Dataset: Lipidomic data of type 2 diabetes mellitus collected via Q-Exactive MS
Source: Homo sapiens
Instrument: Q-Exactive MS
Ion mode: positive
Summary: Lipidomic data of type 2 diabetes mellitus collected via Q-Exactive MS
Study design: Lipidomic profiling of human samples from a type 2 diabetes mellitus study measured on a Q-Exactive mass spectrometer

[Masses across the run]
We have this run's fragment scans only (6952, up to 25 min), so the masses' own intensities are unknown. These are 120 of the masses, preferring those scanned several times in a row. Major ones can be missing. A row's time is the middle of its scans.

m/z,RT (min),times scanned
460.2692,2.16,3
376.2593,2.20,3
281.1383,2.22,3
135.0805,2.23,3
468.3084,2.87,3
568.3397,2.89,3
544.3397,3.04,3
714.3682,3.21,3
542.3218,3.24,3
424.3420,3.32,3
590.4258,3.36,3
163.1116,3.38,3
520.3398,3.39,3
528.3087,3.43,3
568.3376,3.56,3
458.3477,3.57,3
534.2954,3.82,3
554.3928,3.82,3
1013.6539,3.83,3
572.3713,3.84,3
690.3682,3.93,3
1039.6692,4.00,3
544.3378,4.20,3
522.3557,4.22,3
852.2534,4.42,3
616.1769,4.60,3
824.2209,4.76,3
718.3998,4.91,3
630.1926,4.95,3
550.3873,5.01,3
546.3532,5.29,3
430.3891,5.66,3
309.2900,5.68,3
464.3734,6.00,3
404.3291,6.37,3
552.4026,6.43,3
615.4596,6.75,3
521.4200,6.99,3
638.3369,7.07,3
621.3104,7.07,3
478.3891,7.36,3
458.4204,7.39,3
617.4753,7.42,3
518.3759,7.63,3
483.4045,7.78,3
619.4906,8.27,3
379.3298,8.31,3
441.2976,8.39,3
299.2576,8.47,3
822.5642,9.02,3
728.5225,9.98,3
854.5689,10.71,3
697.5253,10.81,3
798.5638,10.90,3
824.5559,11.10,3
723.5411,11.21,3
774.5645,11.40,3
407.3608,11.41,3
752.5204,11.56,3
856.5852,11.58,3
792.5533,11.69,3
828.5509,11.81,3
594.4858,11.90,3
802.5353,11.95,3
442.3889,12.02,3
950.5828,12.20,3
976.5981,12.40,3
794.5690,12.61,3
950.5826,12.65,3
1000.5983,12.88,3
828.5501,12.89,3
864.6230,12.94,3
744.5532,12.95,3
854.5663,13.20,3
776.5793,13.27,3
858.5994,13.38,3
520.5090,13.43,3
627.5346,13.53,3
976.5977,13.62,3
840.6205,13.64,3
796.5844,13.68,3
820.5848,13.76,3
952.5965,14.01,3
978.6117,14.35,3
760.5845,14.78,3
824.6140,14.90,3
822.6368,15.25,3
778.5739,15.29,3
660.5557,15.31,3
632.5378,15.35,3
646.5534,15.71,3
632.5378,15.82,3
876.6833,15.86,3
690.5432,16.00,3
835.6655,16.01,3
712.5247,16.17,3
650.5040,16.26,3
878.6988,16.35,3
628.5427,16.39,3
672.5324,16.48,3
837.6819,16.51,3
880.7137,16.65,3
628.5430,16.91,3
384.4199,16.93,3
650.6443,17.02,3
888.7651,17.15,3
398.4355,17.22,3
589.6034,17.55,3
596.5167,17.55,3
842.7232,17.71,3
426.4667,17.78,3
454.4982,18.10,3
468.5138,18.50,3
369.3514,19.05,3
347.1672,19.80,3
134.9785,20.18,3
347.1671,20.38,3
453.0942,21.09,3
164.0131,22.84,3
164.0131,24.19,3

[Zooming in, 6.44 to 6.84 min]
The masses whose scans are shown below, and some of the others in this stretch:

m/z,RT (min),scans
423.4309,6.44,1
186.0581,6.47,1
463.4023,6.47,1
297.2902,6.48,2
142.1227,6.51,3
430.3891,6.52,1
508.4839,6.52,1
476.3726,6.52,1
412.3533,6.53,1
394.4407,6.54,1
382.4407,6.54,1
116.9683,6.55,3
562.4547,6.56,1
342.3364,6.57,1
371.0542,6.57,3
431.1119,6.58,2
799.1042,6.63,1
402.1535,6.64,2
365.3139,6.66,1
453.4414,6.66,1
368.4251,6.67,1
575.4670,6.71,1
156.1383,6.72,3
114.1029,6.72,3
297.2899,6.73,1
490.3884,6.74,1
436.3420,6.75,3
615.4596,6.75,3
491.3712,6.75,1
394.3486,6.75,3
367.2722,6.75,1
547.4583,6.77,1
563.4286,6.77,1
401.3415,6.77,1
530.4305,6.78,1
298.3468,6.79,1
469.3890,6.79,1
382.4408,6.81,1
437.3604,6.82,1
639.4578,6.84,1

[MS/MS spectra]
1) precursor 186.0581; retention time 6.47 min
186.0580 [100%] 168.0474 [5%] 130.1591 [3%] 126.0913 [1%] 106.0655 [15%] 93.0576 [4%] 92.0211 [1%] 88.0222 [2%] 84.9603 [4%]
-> Ion formula probably C8H12NO2S+.
Assigned peaks: 186.0580 = C8H12NO2S+ (precursor); 168.0474 = C8H10NOS+ loss of H2O; 126.0913 = C7H12NO+ loss of COS; 106.0655 = C7H8N+ loss of CH4O2S; 93.0576 = C6H7N+•; 88.0222 = C3H6NS+ loss of C5H6O2

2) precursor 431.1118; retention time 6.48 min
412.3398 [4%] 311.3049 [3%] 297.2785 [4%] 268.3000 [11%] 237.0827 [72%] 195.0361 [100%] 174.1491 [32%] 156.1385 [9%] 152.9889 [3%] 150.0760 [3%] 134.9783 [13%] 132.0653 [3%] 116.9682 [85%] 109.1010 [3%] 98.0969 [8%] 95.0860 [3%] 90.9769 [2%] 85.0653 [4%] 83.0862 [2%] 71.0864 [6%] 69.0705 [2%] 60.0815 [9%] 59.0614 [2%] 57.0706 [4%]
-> Small ions: 174.1491 C9H20NO2+, 156.1385 C9H18NO+, 98.0969 C6H12N+, 60.0815 C3H10N+. Formula: undetermined. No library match.

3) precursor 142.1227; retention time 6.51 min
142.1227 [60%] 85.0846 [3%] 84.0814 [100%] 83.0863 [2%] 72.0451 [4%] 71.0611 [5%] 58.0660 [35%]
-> Likely formula C8H15NO ([M+H]+, ion C8H16NO+).
Assigned peaks: 142.1227 = C8H16NO+ (precursor); 84.0814 = C5H10N+ loss of C3H6O; 58.0660 = C3H8N+ loss of C5H8O

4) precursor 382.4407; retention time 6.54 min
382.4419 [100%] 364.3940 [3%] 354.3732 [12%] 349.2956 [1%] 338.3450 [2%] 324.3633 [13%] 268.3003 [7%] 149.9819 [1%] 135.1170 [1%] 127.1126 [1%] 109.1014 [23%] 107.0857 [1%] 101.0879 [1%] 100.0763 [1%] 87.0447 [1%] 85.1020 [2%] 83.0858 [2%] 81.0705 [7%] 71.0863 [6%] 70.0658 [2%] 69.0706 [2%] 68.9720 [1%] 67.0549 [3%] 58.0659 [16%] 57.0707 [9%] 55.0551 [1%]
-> Ion formula C26H56N+; adduct and structure open.
Structure candidates for C26H55N [M+H]+, most likely first: N,N-dimethyltetracosan-1-amine, CCCCCCCCCCCCCCCCCCCCCCCCN(C)C (0.11); other (0.89)
Assigned peaks: 382.4419 = C26H56N+ (precursor); 324.3633 = C22H46N+ loss of C4H10; 268.3003 = C18H38N+ loss of C8H18; 85.1020 = C6H13+; 83.0858 = C6H11+; 71.0863 = C5H11+; 69.0706 = C5H9+; 58.0659 = C3H8N+; 57.0707 = C4H9+; 55.0551 = C4H7+

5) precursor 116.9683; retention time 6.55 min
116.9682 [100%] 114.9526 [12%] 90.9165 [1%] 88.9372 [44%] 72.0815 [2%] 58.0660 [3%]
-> Likely inorganic or metal-containing ion.

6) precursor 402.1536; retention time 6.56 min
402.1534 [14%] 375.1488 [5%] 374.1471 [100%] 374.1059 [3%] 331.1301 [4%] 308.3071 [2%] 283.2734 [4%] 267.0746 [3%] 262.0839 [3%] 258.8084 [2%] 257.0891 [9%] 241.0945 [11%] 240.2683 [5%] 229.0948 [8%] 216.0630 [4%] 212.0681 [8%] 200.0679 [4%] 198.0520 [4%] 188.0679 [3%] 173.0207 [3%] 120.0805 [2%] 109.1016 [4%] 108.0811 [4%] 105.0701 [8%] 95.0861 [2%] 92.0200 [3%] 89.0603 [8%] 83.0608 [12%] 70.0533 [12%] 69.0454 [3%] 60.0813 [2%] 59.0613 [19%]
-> Small ions: 105.0701 C8H9+, 89.0603 C4H9O2+, 83.0608 C4H7N2+. Formula: undetermined. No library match.

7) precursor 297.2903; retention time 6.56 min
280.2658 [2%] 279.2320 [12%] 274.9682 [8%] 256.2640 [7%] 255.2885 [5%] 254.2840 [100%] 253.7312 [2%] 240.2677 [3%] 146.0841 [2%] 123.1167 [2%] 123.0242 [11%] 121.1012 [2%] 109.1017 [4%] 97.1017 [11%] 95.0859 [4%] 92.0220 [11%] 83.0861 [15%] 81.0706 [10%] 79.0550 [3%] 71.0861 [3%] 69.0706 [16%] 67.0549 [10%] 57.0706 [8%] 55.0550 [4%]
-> Tentatively [(Z)-heptadec-8-enyl]urea, CCCCCCCCC=CCCCCCCCNC(N)=O or a related isomer (C18H36N2O, [M+H]+).
Assigned peaks: 256.2640 = C16H34NO+ loss of C2H3N; 254.2840 = C17H36N+ loss of HNCO; 109.1017 = C8H13+ loss of C10H24N2O; 97.1017 = C7H13+; 83.0861 = C6H11+; 81.0706 = C6H9+; 69.0706 = C5H9+; 67.0549 = C5H7+; 57.0706 = C4H9+

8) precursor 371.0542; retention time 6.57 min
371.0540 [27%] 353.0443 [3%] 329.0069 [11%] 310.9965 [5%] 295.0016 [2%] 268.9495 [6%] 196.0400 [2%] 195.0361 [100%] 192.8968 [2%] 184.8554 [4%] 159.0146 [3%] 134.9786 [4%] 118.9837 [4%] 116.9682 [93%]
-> Likely metal adduct ion.

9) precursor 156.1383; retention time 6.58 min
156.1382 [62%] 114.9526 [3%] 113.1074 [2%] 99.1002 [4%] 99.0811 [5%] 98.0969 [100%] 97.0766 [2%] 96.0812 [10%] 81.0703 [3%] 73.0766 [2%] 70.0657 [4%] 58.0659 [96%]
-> [M+H]+ of C9H17NO; best candidate, uncertain: Triacetonamine, CC1(C)CC(=O)CC(C)(C)N1.
Structure candidates for C9H17NO [M+H]+, most likely first: Triacetonamine, CC1(C)CC(=O)CC(C)(C)N1 (0.66); other (0.34)
Assigned peaks: 156.1382 = C9H18NO+ (precursor); 99.0811 = C6H11O+ loss of C3H7N; 98.0969 = C6H12N+ loss of C3H6O; 96.0812 = C6H10N+ loss of C3H8O; 58.0659 = C3H8N+ loss of C6H10O

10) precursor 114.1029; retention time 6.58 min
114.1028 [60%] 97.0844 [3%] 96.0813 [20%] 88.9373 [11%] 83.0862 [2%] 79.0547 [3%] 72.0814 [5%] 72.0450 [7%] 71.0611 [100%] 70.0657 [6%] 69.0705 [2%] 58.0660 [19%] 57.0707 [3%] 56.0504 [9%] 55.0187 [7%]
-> Likely formula C5H11N3 ([M+H]+, ion C5H12N3+).
Assigned peaks: 114.1028 = C5H12N3+ (precursor); 72.0814 = C4H10N+ loss of CH2N2; 71.0611 = C3H7N2+ loss of C2H5N; 70.0657 = C4H8N+ loss of CH4N2; 58.0660 = C3H8N+ loss of C2H4N2; 56.0504 = C3H6N+ loss of C2H6N2

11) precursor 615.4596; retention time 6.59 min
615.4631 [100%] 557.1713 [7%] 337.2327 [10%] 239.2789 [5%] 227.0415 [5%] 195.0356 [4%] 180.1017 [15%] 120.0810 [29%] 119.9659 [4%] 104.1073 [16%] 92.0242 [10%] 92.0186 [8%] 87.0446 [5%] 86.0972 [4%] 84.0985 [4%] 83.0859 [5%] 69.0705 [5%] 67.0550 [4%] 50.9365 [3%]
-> Small ions: 120.0810 C8H10N+, 104.1073 C5H14NO+, 92.0242 C4H2N3+, 87.0446 C4H7O2+, 86.0972 C5H12N+, 83.0859 C6H11+, 69.0705 C5H9+, 67.0550 C5H7+. Formula: undetermined. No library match.

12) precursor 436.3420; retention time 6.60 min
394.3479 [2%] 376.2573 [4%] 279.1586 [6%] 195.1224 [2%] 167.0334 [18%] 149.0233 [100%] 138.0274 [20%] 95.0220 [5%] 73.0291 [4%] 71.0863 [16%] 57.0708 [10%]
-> Likely formula C26H42O4 ([M+NH4]+, ion C26H46NO4+). Class: Benzene and substituted derivatives.
Structure candidates for C26H42O4 [M+NH4]+, most likely first: Dinonyl phthalate, CCCCCCCCCOC(=O)c1ccccc1C(=O)OCCCCCCCCC (0.11); Octyl decyl phthalate, CCCCCCCCCCOC(=O)c1ccccc1C(=O)OCCCCCCCC (0.05); 1-O-heptyl 2-O-undecyl benzene-1,2-dicarboxylate, CCCCCCCCCCCOC(=O)c1ccccc1C(=O)OCCCCCCC (0.04); bis(2-ethylheptyl) benzene-1,2-dicarboxylate, CCCCCC(CC)COC(=O)c1ccccc1C(=O)OCC(CC)CCCCC (0.03); other (0.77)
Assigned peaks: 149.0233 = C8H5O3+; 71.0863 = C5H11+; 57.0708 = C4H9+

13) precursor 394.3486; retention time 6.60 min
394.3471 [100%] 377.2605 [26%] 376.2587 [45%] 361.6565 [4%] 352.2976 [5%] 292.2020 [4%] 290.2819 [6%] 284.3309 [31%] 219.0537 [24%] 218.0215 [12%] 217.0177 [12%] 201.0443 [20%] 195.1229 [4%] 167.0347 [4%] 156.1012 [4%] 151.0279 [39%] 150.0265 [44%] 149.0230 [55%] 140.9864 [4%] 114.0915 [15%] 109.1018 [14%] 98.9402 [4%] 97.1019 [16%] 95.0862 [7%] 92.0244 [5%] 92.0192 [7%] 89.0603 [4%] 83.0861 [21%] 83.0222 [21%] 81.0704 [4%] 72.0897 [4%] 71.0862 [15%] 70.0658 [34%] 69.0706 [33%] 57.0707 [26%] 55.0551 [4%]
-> Small ions: 114.0915 C6H12NO+, 109.1018 C8H13+, 97.1019 C7H13+, 95.0862 C7H11+, 92.0244 C4H2N3+, 89.0603 C4H9O2+, 83.0861 C6H11+, 81.0704 C6H9+, 71.0862 C5H11+, 70.0658 C4H8N+, 69.0706 C5H9+. Formula: undetermined. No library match.

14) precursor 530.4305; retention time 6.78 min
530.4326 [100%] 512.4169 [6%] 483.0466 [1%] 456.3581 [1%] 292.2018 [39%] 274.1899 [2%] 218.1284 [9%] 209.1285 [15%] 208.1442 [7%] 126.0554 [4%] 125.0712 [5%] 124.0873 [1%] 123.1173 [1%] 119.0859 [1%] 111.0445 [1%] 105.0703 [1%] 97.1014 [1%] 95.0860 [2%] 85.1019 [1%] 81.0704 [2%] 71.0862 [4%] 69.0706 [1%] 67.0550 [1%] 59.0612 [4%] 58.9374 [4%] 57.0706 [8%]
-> Ion formula probably C32H56N3O3+. Another ion of the same compound would help confirm this.

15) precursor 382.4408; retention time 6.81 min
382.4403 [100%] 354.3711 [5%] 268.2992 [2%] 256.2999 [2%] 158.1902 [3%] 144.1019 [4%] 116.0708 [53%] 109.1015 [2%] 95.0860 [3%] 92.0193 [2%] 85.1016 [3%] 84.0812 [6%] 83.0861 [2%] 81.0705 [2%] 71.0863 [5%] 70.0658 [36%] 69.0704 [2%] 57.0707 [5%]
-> Small ions: 144.1019 C7H14NO2+, 116.0708 C5H10NO2+, 95.0860 C7H11+, 85.1016 C6H13+, 84.0812 C5H10N+, 71.0863 C5H11+, 70.0658 C4H8N+. Formula: undetermined. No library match.

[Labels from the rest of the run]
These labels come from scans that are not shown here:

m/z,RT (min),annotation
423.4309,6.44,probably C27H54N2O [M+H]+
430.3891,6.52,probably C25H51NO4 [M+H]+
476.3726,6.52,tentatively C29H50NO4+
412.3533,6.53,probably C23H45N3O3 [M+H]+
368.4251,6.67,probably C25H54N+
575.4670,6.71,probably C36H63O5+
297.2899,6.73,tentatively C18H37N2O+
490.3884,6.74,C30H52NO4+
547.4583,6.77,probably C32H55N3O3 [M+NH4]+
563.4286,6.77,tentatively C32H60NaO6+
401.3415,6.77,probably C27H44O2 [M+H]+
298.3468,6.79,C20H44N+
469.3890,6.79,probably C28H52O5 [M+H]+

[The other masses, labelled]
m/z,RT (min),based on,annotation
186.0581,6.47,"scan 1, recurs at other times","tentatively C8H12NO2S+ (perhaps background, or a peak's tail)"
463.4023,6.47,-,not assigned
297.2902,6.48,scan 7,"tentatively [(Z)-heptadec-8-enyl]urea or an isomer, C18H36N2O [M+H]+"
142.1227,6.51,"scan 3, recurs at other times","probably C8H15NO [M+H]+ (perhaps background, or a peak's tail)"
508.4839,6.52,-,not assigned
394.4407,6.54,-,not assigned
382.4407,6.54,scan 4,C26H56N+
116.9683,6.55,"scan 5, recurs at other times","probably an inorganic or metal-containing ion (perhaps background, or a peak's tail)"
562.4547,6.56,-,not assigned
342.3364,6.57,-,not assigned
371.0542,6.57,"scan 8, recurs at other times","probably a metal adduct ion (perhaps background, or a peak's tail)"
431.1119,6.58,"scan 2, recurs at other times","not assigned (perhaps background, or a peak's tail)"
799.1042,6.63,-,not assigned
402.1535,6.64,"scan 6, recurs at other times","not assigned (perhaps background, or a peak's tail)"
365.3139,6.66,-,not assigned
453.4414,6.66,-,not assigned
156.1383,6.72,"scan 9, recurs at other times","tentatively Triacetonamine, C9H17NO [M+H]+, usually a lab contaminant (perhaps background, or a peak's tail)"
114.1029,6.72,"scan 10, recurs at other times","probably C5H11N3 [M+H]+ (perhaps background, or a peak's tail)"
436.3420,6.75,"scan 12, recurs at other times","probably C26H42O4 [M+NH4]+ (perhaps background, or a peak's tail)"
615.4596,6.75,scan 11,not assigned
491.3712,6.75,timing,probably [M+Na]+ of the molecule that gives 469.3890 (C28H52O5)
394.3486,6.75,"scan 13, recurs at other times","not assigned (perhaps background, or a peak's tail)"
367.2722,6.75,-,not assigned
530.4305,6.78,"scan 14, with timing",probably [M+H]+ of the molecule that gives 547.4583 (C32H55N3O3)
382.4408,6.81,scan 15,not assigned
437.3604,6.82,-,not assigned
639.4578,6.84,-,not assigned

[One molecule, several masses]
- At 6.77 min, 2 masses probably come from one molecule, C32H55N3O3: 547.4583 [M+NH4]+ and 530.4305 [M+H]+.
- At 6.79 min, 2 masses probably come from one molecule, C28H52O5: 469.3890 [M+H]+ and 491.3712 [M+Na]+.